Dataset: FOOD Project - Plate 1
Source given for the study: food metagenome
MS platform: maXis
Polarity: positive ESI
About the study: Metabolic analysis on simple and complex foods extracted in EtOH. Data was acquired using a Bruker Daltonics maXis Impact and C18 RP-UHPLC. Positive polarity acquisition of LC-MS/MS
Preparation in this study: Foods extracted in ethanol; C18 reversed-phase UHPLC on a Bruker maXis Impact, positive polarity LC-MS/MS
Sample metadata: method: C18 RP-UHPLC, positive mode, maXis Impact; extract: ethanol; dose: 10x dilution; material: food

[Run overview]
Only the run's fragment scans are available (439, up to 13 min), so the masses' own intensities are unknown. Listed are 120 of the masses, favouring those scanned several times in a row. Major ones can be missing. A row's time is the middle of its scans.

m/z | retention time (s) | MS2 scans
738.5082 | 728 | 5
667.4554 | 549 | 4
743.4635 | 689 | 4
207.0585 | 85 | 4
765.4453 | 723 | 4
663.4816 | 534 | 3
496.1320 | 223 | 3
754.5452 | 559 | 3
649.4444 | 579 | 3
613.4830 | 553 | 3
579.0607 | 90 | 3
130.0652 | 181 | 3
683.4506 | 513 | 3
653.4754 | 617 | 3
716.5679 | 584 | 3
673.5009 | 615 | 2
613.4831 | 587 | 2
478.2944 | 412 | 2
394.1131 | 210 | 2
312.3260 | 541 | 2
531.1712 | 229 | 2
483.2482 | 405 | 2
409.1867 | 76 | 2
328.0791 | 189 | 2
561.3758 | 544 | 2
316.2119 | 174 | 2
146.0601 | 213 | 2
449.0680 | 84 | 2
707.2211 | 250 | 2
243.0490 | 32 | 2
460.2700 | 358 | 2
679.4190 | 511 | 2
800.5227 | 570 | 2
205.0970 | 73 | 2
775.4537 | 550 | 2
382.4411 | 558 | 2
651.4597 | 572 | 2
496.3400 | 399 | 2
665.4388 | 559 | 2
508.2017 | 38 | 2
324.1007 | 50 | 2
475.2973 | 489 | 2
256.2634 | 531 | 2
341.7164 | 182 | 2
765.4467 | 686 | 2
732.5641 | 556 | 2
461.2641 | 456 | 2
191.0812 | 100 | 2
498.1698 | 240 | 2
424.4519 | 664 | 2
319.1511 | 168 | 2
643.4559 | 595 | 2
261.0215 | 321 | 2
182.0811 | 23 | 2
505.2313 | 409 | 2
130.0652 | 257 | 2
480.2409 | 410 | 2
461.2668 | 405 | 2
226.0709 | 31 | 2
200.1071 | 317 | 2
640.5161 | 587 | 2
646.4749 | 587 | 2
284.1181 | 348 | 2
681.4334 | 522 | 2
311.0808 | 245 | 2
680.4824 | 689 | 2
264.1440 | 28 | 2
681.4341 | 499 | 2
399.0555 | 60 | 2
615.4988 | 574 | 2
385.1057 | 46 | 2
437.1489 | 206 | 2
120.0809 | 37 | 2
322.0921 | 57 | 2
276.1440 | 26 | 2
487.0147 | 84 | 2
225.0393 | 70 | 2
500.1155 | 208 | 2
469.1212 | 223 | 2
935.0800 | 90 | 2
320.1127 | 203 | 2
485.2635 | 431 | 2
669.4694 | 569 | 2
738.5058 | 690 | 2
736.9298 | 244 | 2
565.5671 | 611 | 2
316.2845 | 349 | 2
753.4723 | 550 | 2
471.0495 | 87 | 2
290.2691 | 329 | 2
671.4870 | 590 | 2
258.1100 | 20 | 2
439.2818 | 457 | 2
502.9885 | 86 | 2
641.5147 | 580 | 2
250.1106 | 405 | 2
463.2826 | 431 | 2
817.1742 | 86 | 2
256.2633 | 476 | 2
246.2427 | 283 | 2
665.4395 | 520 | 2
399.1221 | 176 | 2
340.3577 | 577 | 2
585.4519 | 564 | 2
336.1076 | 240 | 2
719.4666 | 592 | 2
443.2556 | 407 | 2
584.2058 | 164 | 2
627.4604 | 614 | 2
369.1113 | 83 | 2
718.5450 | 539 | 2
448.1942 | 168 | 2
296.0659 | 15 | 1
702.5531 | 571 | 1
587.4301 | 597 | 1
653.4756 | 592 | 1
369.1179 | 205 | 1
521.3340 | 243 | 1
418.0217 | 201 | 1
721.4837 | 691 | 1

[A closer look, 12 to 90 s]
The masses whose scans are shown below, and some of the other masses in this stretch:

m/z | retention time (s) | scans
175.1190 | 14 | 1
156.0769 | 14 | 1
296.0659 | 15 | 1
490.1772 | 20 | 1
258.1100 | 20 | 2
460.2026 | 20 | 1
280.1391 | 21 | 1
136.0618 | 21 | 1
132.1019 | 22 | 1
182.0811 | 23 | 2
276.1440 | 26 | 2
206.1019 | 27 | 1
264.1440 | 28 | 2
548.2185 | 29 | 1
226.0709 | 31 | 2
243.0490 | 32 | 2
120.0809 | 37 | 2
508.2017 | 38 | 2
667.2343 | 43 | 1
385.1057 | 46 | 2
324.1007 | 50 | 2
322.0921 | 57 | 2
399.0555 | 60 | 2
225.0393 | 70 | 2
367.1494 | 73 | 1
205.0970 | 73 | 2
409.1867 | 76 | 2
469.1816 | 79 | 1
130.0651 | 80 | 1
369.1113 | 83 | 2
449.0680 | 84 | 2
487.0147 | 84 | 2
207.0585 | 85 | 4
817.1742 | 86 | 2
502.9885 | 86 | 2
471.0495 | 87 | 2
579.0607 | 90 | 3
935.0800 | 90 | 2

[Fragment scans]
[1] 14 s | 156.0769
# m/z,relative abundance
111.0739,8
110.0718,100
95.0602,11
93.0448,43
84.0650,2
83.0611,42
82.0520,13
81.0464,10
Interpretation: histidine, C6H9N3O2, [M+H]+, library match (level 2). SMILES NC(Cc1cnc[nH]1)C(=O)O Isomers are not excluded.
Peak assignments:
  110.0718 = C5H8N3+ histidine immonium
  95.0602 = C5H7N2+ (loss of CH3NO2)
  93.0448 = C5H5N2+ (loss of CH5NO2)
  83.0611 = C4H7N2+ from *Cc1cnc[nH]1

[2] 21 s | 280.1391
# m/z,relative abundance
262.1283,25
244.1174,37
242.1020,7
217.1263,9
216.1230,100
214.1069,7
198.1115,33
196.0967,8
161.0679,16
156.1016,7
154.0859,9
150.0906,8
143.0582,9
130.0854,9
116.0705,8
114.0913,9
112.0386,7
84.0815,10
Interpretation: C11H22NO7+; most likely C11H21NO7 as [M+H]+. No structure assigned.
Peak assignments:
  262.1283 = C11H20NO6+ (loss of H2O)
  244.1174 = C11H18NO5+ (loss of 2 H2O)
  216.1230 = C10H18NO4+ (loss of CH2O2 + H2O)
  214.1069 = C10H16NO4+
  196.0967 = C10H14NO3+
  156.1016 = C8H14NO2+ (loss of C3H8O5)
  154.0859 = C8H12NO2+
  150.0906 = C9H12NO+
  130.0854 = C6H12NO2+ (loss of C5H10O5)
  116.0705 = C5H10NO2+ (loss of C6H12O5)
  114.0913 = C6H12NO+ (loss of C5H10O6)
  112.0386 = C5H6NO2+
  84.0815 = C5H10N+ (loss of C6H12O7)
Chance of each structure for C11H21NO7 [M+H]+:
  CC(C)C(NCC(=O)C(O)C(O)C(O)CO)C(=O)O (0.22)
  N-(1-Deoxy-1-fructosyl)valine, CC(C)C(NCC1(O)OC(CO)C(O)C1O)C(=O)O (0.20)
  N-(1-deoxy-fructopyranos-1-yl)-valine betaine, CC(C)C(NCC1(O)OCC(O)C(O)C1O)C(=O)O (0.19)
  CC(C)C(NC(C=O)C(O)C(O)C(O)CO)C(=O)O (0.08)
  none of these (0.31)

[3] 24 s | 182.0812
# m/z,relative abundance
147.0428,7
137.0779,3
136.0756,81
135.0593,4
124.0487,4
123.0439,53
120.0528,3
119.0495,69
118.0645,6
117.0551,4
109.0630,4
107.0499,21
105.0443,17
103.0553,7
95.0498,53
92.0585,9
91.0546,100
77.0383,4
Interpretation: Putatively Tyrosine (C9H11NO3, [M+H]+): NC(Cc1ccc(O)cc1)C(=O)O.
Peak assignments:
  136.0756 = C8H10NO+ tyrosine immonium
  123.0439 = C7H7O2+ (loss of C2H5NO)
  119.0495 = C8H7O+ (loss of CH5NO2)
  118.0645 = C8H8N+ (loss of CH2O2 + H2O)
  117.0551 = C5H9O3+ (loss of C4H3N)
  107.0499 = C7H7O+ hydroxybenzyl
  95.0498 = C6H7O+ from *c1ccc(O)cc1
  91.0546 = C7H7+ benzyl/tropylium
  77.0383 = C6H5+ phenyl

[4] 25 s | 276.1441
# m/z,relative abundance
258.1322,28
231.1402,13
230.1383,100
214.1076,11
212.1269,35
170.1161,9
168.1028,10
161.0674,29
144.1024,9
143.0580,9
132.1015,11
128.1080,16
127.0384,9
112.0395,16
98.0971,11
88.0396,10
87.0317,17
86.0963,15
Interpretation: The ion is C12H22NO6+.
Peak assignments:
  230.1383 = C11H20NO4+ (loss of CH2O2)
  214.1076 = C10H16NO4+ (loss of C2H6O2)
  168.1028 = C9H14NO2+ (loss of C3H8O4)
  144.1024 = C7H14NO2+ (loss of C5H8O4)
  132.1015 = C6H14NO2+ (loss of C6H8O4)
  128.1080 = C7H14NO+ (loss of C5H8O5)
  127.0384 = C6H7O3+ (loss of C6H15NO3)
  112.0395 = C5H6NO2+ (loss of C7H16O4)
  98.0971 = C6H12N+ (loss of C6H10O6)
  88.0396 = C3H6NO2+ (loss of C9H16O4)
  86.0963 = C5H12N+ (loss of C7H10O6)
Chance of each structure for C12H23NO7 [M+H-H2O]+:
  CC(C)CC(NCC(=O)C(O)C(O)C(O)CO)C(=O)O (0.18)
  CC(C)CC(NC(C=O)C(O)C(O)C(O)CO)C(=O)O (0.16)
  none of these (0.66)

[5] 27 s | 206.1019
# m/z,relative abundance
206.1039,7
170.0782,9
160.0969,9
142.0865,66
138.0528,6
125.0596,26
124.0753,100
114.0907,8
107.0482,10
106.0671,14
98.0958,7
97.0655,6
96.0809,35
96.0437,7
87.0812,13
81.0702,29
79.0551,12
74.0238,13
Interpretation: The ion is C8H16NO5+.
Peak assignments:
  206.1039 = C8H16NO5+ (precursor)
  160.0969 = C7H14NO3+ (loss of CH2O2)
  142.0865 = C7H12NO2+ (loss of CH2O2 + H2O)
  125.0596 = C7H9O2+
  124.0753 = C7H10NO+
  114.0907 = C6H12NO+ (loss of C2H4O4)
  107.0482 = C7H7O+
  98.0958 = C6H12N+ (loss of C2H4O5)
  97.0655 = C6H9O+ (loss of C2H7NO4)
  96.0809 = C6H10N+ (loss of C2H6O5)
  96.0437 = C5H6NO+
  87.0812 = C5H11O+ (loss of C3H5NO4)
  81.0702 = C6H9+ (loss of C2H7NO5)
  79.0551 = C6H7+
  74.0238 = C2H4NO2+ (loss of C6H12O3)

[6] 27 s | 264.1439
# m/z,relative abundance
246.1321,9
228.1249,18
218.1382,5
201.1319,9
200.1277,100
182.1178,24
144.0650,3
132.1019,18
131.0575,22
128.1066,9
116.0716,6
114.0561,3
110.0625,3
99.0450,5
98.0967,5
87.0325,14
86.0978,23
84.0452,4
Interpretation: C11H22NO6+; most likely C11H21NO6 as [M+H]+. No structure assigned.
Peak assignments:
  218.1382 = C10H20NO4+ (loss of CH2O2)
  200.1277 = C10H18NO3+ (loss of CH2O2 + H2O)
  182.1178 = C10H16NO2+
  132.1019 = C6H14NO2+ (loss of C5H8O4)
  128.1066 = C7H14NO+ (loss of C4H8O5)
  116.0716 = C5H10NO2+ (loss of C6H12O4)
  99.0450 = C5H7O2+ (loss of C6H15NO4)
  98.0967 = C6H12N+ (loss of C5H10O6)
Chance of each structure for C11H21NO6 [M+H]+:
  CC(C)CC(NCC(=O)C(O)C(O)CO)C(=O)O (0.19)
  CC(C)CC(NCC1(O)OCC(O)C1O)C(=O)O (in silico) (0.16)
  none of these (0.65)

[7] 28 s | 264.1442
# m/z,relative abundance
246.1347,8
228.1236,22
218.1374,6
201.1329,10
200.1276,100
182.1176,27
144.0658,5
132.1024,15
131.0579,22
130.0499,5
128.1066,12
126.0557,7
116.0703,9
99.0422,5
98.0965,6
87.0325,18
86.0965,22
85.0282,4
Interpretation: C11H22NO6+; most likely C11H21NO6 as [M+H]+. No structure assigned.
Peak assignments:
  246.1347 = C11H20NO5+ (loss of H2O)
  228.1236 = C11H18NO4+ (loss of 2 H2O)
  200.1276 = C10H18NO3+ (loss of CH2O2 + H2O)
  182.1176 = C10H16NO2+
  144.0658 = C6H10NO3+ (loss of C5H12O3)
  132.1024 = C6H14NO2+ (loss of C5H8O4)
  130.0499 = C5H8NO3+ (loss of C6H14O3)
  128.1066 = C7H14NO+ (loss of C4H8O5)
  126.0557 = C6H8NO2+
  116.0703 = C5H10NO2+ (loss of C6H12O4)
  98.0965 = C6H12N+ (loss of C5H10O6)
  86.0965 = C5H12N+ (loss of C6H10O6)
  85.0282 = C4H5O2+ (loss of C7H17NO4)
Chance of each structure for C11H21NO6 [M+H]+:
  CC(C)CC(NCC(=O)C(O)C(O)CO)C(=O)O (0.19)
  CC(C)CC(NCC1(O)OCC(O)C1O)C(=O)O (in silico) (0.16)
  none of these (0.65)

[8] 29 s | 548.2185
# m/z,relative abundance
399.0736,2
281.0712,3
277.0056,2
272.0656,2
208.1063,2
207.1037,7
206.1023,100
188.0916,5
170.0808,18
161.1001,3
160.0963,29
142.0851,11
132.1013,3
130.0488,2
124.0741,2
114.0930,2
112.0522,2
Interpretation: Ion formula probably C20H38NO16+.
Peak assignments:
  206.1023 = C8H16NO5+
  188.0916 = C8H14NO4+
  170.0808 = C8H12NO3+
  160.0963 = C7H14NO3+

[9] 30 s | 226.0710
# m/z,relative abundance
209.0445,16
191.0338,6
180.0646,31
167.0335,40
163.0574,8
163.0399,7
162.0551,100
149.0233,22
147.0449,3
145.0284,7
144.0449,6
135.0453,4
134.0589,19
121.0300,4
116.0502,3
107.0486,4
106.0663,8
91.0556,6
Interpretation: C10H12NO5+; most likely C10H11NO5 as [M+H]+. No structure assigned.
Peak assignments:
  209.0445 = C10H9O5+ (loss of NH3)
  191.0338 = C10H7O4+ (loss of H2O + NH3)
  180.0646 = C9H10NO3+ (loss of CH2O2)
  167.0335 = C8H7O4+ (loss of C2H5NO)
  163.0399 = C9H7O3+ (loss of CH5NO2)
  162.0551 = C9H8NO2+ (loss of CH2O2 + H2O)
  149.0233 = C8H5O3+ (loss of C2H7NO2)
  145.0284 = C9H5O2+
  144.0449 = C9H6NO+
Chance of each structure for C10H11NO5 [M+H]+:
  3-carboxytyrosine, NC(Cc1ccc(O)c(C(=O)O)c1)C(=O)O (0.50)
  none of these (0.50)

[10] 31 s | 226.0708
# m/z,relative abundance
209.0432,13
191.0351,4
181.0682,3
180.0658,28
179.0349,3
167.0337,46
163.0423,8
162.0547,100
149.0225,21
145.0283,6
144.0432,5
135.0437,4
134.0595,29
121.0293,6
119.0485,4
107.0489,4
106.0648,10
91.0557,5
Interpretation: C10H12NO5+; most likely C10H11NO5 as [M+H]+. No structure assigned.
Peak assignments:
  180.0658 = C9H10NO3+ (loss of CH2O2)
  167.0337 = C8H7O4+ (loss of C2H5NO)
  162.0547 = C9H8NO2+ (loss of CH2O2 + H2O)
  149.0225 = C8H5O3+ (loss of C2H7NO2)
  145.0283 = C9H5O2+
  135.0437 = C8H7O2+ (loss of C2H5NO3)
  134.0595 = C8H8NO+ (loss of C2H4O4)
  121.0293 = C7H5O2+ (loss of C3H7NO3)
  119.0485 = C8H7O+ (loss of C2H5NO4)
  107.0489 = C7H7O+ (loss of C3H5NO4)
  106.0648 = C7H8N+ (loss of C3H4O5)
Chance of each structure for C10H11NO5 [M+H]+:
  3-carboxytyrosine, NC(Cc1ccc(O)c(C(=O)O)c1)C(=O)O (0.50)
  none of these (0.50)

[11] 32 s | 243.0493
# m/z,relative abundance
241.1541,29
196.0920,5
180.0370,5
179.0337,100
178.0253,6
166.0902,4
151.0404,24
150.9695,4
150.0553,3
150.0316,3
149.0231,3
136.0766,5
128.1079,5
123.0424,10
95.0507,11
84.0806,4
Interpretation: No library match. Candidate ion formulas, none certain: C10H11O7+, score 0.24. Neutral losses: CH2O2 + H2O to 179.0337.

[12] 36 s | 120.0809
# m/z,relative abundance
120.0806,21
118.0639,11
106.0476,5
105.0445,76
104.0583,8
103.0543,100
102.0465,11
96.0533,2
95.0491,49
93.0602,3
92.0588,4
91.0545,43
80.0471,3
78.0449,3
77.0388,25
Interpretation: The ion is C8H10N+.
Peak assignments:
  120.0806 = C8H10N+ (precursor)
  103.0543 = C8H7+ (loss of NH3)
  102.0465 = C8H6+•
  91.0545 = C7H7+ (loss of CH3N)
  77.0388 = C6H5+ (loss of C2H5N)

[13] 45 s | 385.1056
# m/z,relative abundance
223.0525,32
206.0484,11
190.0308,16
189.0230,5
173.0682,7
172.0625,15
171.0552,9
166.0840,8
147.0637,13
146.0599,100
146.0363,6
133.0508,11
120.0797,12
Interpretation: [M+H]+ of C16H20N2O7S; a weak lead is OCC1OC(SC(Cc2c[nH]c3cccc(O)c23)=NO)C(O)C(O)C1O or something close to it.
Peak assignments:
  206.0484 = C7H12NO4S+ (loss of C9H9NO3)
  172.0625 = C10H8N2O+•
  171.0552 = C10H7N2O+
  146.0599 = C9H8NO+
Chance of each structure for C16H20N2O7S [M+H]+:
  OCC1OC(SC(Cc2c[nH]c3cccc(O)c23)=NO)C(O)C(O)C1O (0.41)
  OCC1OC(SC(Cc2c[nH]c3ccc(O)cc23)=NO)C(O)C(O)C1O (in silico) (0.06)
  none of these (0.53)

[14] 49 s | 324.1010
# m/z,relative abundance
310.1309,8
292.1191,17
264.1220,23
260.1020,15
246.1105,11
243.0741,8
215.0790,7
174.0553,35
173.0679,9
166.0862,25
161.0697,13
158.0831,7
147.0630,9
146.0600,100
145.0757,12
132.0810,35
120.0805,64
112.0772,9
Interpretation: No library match. Candidate ion formulas, none certain: C14H18N3O4S+, score 0.62. If right, neutral C14H17N3O4S, [M+H]+. Assuming C14H18N3O4S+: assigned product ions: 264.1220 C14H18NO4+, 260.1020 C13H14N3O3+, 174.0553 C10H8NO2+, 166.0862 C9H12NO2+, 146.0600 C9H8NO+, 145.0757 C9H9N2+, 132.0810 C9H10N+, 120.0805 C8H10N+.

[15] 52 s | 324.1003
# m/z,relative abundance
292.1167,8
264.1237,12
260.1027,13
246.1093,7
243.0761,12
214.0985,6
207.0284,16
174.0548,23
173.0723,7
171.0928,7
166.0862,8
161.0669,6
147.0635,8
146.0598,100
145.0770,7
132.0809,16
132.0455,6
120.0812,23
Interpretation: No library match. No formula scored well. By mass alone: 132.0809 C9H10N+, 120.0812 C8H10N+.

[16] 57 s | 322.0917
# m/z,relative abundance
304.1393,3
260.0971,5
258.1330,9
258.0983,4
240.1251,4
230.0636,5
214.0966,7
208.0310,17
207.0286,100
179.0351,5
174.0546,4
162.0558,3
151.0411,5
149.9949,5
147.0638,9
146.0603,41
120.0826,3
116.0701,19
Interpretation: C15H16NO7+; most likely C15H15NO7 as [M+H]+. No structure assigned.
Peak assignments:
  207.0286 = C10H7O5+ (loss of C5H9NO2)
  146.0603 = C9H8NO+ (loss of C6H8O6)
  116.0701 = C5H10NO2+

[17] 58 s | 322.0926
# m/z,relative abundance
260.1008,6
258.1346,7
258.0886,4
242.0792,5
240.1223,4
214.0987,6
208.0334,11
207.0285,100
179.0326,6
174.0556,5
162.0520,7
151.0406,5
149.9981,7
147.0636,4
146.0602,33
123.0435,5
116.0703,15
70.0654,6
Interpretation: C15H16NO7+; most likely C15H15NO7 as [M+H]+. No structure assigned. Class: Carboxylic acids and derivatives.
Peak assignments:
  207.0285 = C10H7O5+ (loss of C5H9NO2)
  174.0556 = C10H8NO2+ (loss of C5H8O5)
  146.0602 = C9H8NO+ (loss of C6H8O6)
  123.0435 = C7H7O2+ (loss of C8H9NO5)
  116.0703 = C5H10NO2+
  70.0654 = C4H8N+

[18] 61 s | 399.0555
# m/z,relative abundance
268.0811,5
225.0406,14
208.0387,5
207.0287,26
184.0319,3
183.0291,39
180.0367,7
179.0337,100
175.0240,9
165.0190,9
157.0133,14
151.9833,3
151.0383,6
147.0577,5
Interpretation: Ion formula probably C16H15O12+.
Peak assignments:
  207.0287 = C10H7O5+ (loss of C6H8O7)
  183.0291 = C8H7O5+
  179.0337 = C9H7O4+
  175.0240 = C6H7O6+
  165.0190 = C8H5O4+
  157.0133 = C6H5O5+
  151.0383 = C8H7O3+

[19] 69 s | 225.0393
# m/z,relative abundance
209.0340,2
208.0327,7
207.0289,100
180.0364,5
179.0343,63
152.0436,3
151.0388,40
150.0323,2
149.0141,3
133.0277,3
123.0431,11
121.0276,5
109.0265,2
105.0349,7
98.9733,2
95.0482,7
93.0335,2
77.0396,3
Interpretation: Ion formula probably C10H9O6+. The call may need more than this one scan.
Peak assignments:
  207.0289 = C10H7O5+ (loss of H2O)
  179.0343 = C9H7O4+ (loss of CH2O2)
  151.0388 = C8H7O3+ (loss of C2H2O3)
  121.0276 = C7H5O2+ (loss of C3H4O4)
  95.0482 = C6H7O+ (loss of C4H2O5)

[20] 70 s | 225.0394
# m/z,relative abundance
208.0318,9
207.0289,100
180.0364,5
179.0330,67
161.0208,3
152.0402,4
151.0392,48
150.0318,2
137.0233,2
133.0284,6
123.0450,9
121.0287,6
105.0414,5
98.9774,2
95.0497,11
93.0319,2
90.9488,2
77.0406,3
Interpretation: Ion formula probably C10H9O6+. The call may need more than this one scan.
Peak assignments:
  207.0289 = C10H7O5+ (loss of H2O)
  179.0330 = C9H7O4+ (loss of CH2O2)
  151.0392 = C8H7O3+ (loss of C2H2O3)
  133.0284 = C8H5O2+ (loss of C2H4O4)
  123.0450 = C7H7O2+ (loss of C3H2O4)
  121.0287 = C7H5O2+ (loss of C3H4O4)
  95.0497 = C6H7O+ (loss of C4H2O5)

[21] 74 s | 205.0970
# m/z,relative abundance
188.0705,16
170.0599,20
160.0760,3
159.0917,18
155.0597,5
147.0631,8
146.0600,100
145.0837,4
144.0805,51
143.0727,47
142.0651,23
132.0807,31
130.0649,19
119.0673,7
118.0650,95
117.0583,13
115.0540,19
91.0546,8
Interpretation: Level 2: Tryptophan | C11H12N2O2 | [M+H]+ | NC(Cc1c[nH]c2ccccc12)C(=O)O.
Peak assignments:
  188.0705 = C11H10NO2+ (loss of NH3)
  170.0599 = C11H8NO+ (loss of H2O + NH3)
  159.0917 = C10H11N2+ tryptophan immonium
  146.0600 = C9H8NO+ (loss of C2H5NO)
  144.0805 = C10H10N+ (loss of CH3NO2)
  143.0727 = C10H9N+•
  142.0651 = C10H8N+ (loss of CH5NO2)
  132.0807 = C9H10N+ from *Cc1c[nH]c2ccccc12
  130.0649 = C9H8N+ indolylmethyl (quinolinium)
  118.0650 = C8H8N+ from *c1c[nH]c2ccccc12
  117.0583 = C8H7N+•
  115.0540 = C9H7+ (loss of C2H6N2O2)
  91.0546 = C7H7+ (loss of C4H6N2O2)

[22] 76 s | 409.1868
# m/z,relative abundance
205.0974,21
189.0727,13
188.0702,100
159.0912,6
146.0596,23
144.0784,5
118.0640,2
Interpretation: Elutes with scan 21, and the two masses fit one molecule, C11H12N2O2, as [M+H]+ there and [2M+H]+ here. That would make the ion C22H25N4O4+.
Peak assignments:
  205.0974 = C11H13N2O2+
  188.0702 = C11H10NO2+
  159.0912 = C10H11N2+
  146.0596 = C9H8NO+

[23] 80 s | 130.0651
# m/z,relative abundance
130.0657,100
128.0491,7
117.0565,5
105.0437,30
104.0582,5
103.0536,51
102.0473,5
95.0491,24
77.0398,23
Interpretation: C9H7N, seen as [M+H]+. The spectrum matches Quinoline, c1ccc2ncccc2c1 (MSI level 2). Could also be Isoquinoline (c1ccc2cnccc2c1).
Peak assignments:
  130.0657 = C9H8N+ (precursor)
  103.0536 = C8H7+ (loss of HCN)
  102.0473 = C8H6+•

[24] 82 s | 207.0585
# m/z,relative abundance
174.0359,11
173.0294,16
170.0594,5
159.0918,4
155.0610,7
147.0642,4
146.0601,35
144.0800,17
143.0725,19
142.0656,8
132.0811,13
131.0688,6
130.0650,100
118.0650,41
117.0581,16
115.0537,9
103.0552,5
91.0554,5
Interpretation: The ion is C10H11N2OS+.
Peak assignments:
  173.0294 = C10H7NS+•
  159.0918 = C10H11N2+ (loss of OS)
  155.0610 = C10H7N2+
  146.0601 = C9H8NO+ (loss of CH3NS)
  144.0800 = C10H10N+ (loss of HNOS)
  143.0725 = C10H9N+•
  142.0656 = C10H8N+ (loss of H3NOS)
  132.0811 = C9H10N+ (loss of CHNOS)
  130.0650 = C9H8N+ (loss of CH3NOS)
  118.0650 = C8H8N+ (loss of C2H3NOS)
  117.0581 = C8H7N+•
  115.0537 = C9H7+ (loss of CH4N2OS)
  103.0552 = C8H7+ (loss of C2H4N2OS)

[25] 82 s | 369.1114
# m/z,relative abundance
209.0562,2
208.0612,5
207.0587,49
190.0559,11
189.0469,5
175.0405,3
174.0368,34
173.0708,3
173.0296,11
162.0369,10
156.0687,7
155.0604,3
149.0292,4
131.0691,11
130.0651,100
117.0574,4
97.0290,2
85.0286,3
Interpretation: Likely 3-Indolylmethyldesulfoglucosinolate, OCC1OC(SC(Cc2c[nH]c3ccccc23)=NO)C(O)C(O)C1O (C16H20N2O6S, [M+H]+).
Peak assignments:
  207.0587 = C10H11N2OS+ from *SC(Cc1c[nH]c2ccccc12)=NO
  190.0559 = C10H10N2S+•
  174.0368 = C10H8NS+ (loss of C6H13NO6)
  173.0296 = C10H7NS+•
  162.0369 = C9H8NS+
  130.0651 = C9H8N+ indolylmethyl (quinolinium)
Chance of each structure for C16H20N2O6S [M+H]+:
  3-Indolylmethyldesulfoglucosinolate, OCC1OC(SC(Cc2c[nH]c3ccccc23)=NO)C(O)C(O)C1O (0.77)
  none of these (0.23)

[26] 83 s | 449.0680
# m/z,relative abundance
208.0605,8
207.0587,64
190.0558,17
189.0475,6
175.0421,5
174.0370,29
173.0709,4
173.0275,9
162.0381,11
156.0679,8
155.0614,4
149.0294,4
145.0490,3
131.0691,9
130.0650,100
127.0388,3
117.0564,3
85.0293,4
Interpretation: Putatively Indolylmethyl glucosinolate (C16H20N2O9S2, [M+H]+): O=S(=O)(O)ON=C(Cc1c[nH]c2ccccc12)SC1OC(CO)C(O)C(O)C1O.
Peak assignments:
  207.0587 = C10H11N2OS+
  190.0558 = C10H10N2S+•
  189.0475 = C10H9N2S+
  174.0370 = C10H8NS+
  173.0709 = C10H9N2O+
  173.0275 = C7H9O3S+
  162.0381 = C9H8NS+
  155.0614 = C10H7N2+
  145.0490 = C6H9O4+
  130.0650 = C9H8N+ indolylmethyl (quinolinium)
  127.0388 = C6H7O3+
  85.0293 = C4H5O2+

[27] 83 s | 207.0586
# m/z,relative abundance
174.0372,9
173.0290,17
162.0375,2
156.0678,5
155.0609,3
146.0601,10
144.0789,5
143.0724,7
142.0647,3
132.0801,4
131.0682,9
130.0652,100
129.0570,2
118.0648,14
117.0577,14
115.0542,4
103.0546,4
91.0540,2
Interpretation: The ion is C10H11N2OS+.
Peak assignments:
  173.0290 = C10H7NS+•
  146.0601 = C9H8NO+ (loss of CH3NS)
  132.0801 = C9H10N+ (loss of CHNOS)
  130.0652 = C9H8N+ (loss of CH3NOS)
  118.0648 = C8H8N+ (loss of C2H3NOS)
  117.0577 = C8H7N+•
  103.0546 = C8H7+ (loss of C2H4N2OS)

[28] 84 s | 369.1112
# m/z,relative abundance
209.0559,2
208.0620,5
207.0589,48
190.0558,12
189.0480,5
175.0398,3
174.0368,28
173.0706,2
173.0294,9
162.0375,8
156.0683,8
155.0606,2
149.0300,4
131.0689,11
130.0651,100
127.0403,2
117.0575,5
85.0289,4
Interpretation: Likely 3-Indolylmethyldesulfoglucosinolate, OCC1OC(SC(Cc2c[nH]c3ccccc23)=NO)C(O)C(O)C1O (C16H20N2O6S, [M+H]+).
Peak assignments:
  207.0589 = C10H11N2OS+ from *SC(Cc1c[nH]c2ccccc12)=NO
  190.0558 = C10H10N2S+•
  189.0480 = C10H9N2S+ (loss of C6H12O6)
  174.0368 = C10H8NS+ (loss of C6H13NO6)
  162.0375 = C9H8NS+
  130.0651 = C9H8N+ indolylmethyl (quinolinium)
Chance of each structure for C16H20N2O6S [M+H]+:
  3-Indolylmethyldesulfoglucosinolate, OCC1OC(SC(Cc2c[nH]c3ccccc23)=NO)C(O)C(O)C1O (0.77)
  none of these (0.23)

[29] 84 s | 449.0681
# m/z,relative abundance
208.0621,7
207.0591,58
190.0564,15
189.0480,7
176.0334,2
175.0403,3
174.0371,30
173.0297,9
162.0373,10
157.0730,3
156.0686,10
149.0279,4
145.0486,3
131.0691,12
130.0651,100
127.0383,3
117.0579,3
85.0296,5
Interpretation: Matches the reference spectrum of Indolylmethyl glucosinolate. Formula C16H20N2O9S2, ion [M+H]+, structure O=S(=O)(O)ON=C(Cc1c[nH]c2ccccc12)SC1OC(CO)C(O)C(O)C1O.
Peak assignments:
  207.0591 = C10H11N2OS+
  190.0564 = C10H10N2S+•
  189.0480 = C10H9N2S+
  174.0371 = C10H8NS+
  162.0373 = C9H8NS+
  145.0486 = C6H9O4+
  130.0651 = C9H8N+ indolylmethyl (quinolinium)
  127.0383 = C6H7O3+

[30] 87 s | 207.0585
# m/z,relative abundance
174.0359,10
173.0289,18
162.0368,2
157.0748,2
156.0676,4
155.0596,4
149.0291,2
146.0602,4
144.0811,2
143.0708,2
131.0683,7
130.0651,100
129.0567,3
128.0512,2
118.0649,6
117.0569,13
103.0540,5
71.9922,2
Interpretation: The ion is C10H11N2OS+. Class: Indoles and derivatives.
Peak assignments:
  173.0289 = C10H7NS+•
  130.0651 = C9H8N+ (loss of CH3NOS)
  118.0649 = C8H8N+ (loss of C2H3NOS)
  117.0569 = C8H7N+•
  103.0540 = C8H7+ (loss of C2H4N2OS)

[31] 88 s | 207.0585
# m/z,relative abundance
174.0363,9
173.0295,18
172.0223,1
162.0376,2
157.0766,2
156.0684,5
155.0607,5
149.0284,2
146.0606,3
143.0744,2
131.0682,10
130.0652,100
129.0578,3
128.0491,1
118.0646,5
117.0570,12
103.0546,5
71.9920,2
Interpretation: C10H11N2OS+; most likely C10H10N2OS as [M+H]+. No structure assigned.
Peak assignments:
  173.0295 = C10H7NS+•
  155.0607 = C10H7N2+
  130.0652 = C9H8N+ (loss of CH3NOS)
  118.0646 = C8H8N+ (loss of C2H3NOS)
  117.0570 = C8H7N+•
  103.0546 = C8H7+ (loss of C2H4N2OS)
Chance of each structure for C10H10N2OS [M+H]+:
  N-hydroxy-2-(1H-indol-3-yl)ethanethioamide, ON=C(S)Cc1c[nH]c2ccccc12 (0.41)
  none of these (0.59)

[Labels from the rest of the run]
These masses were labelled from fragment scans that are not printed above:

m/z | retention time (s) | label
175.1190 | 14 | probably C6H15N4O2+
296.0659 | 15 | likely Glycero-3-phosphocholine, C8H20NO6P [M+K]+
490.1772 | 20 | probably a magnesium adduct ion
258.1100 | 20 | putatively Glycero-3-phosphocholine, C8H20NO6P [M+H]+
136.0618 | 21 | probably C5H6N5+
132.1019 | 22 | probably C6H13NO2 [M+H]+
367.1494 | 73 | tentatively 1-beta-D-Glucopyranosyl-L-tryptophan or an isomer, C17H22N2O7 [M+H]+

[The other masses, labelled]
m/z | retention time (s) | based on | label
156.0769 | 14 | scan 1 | putatively histidine, C6H9N3O2 [M+H]+
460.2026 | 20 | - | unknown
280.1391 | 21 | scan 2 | probably C11H21NO7 [M+H]+
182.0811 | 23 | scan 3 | putatively Tyrosine, C9H11NO3 [M+H]+
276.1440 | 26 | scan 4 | C12H22NO6+
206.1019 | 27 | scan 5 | C8H16NO5+
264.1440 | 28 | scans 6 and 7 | probably C11H21NO6 [M+H]+
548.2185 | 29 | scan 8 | tentatively C20H38NO16+
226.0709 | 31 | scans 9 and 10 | probably C10H11NO5 [M+H]+
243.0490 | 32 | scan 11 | unknown
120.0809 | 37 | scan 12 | C8H10N+
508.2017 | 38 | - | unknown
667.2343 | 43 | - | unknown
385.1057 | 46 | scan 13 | tentatively OCC1OC(SC(Cc2c[nH]c3cccc(O)c23)=NO)C(O)C(O)C1O or an isomer, C16H20N2O7S [M+H]+
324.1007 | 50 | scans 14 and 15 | unknown
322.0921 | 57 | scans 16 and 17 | probably C15H15NO7 [M+H]+
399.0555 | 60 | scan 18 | tentatively C16H15O12+
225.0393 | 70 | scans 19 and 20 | tentatively C10H9O6+
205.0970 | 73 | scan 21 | putatively Tryptophan, C11H12N2O2 [M+H]+
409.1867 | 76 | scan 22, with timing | probably [2M+H]+ of the molecule that gives 205.0970 (putatively Tryptophan)
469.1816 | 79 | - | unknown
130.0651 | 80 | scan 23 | putatively Quinoline or an isomer, C9H7N [M+H]+
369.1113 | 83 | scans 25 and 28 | likely 3-Indolylmethyldesulfoglucosinolate, C16H20N2O6S [M+H]+
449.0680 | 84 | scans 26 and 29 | putatively Indolylmethyl glucosinolate, C16H20N2O9S2 [M+H]+
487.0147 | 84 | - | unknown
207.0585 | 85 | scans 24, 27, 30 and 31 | probably C10H10N2OS [M+H]+
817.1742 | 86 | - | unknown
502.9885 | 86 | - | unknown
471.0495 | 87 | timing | probably [M+Na]+ of the molecule that gives 449.0680 (putatively Indolylmethyl glucosinolate)
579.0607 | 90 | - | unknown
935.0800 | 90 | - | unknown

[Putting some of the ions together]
- At 73 s, 2 masses probably come from one molecule, putatively Tryptophan (C11H12N2O2): 205.0970 [M+H]+ and 409.1867 [2M+H]+.
- At 84 s, 2 masses probably come from one molecule, putatively Indolylmethyl glucosinolate (C16H20N2O9S2): 449.0680 [M+H]+ and 471.0495 [M+Na]+.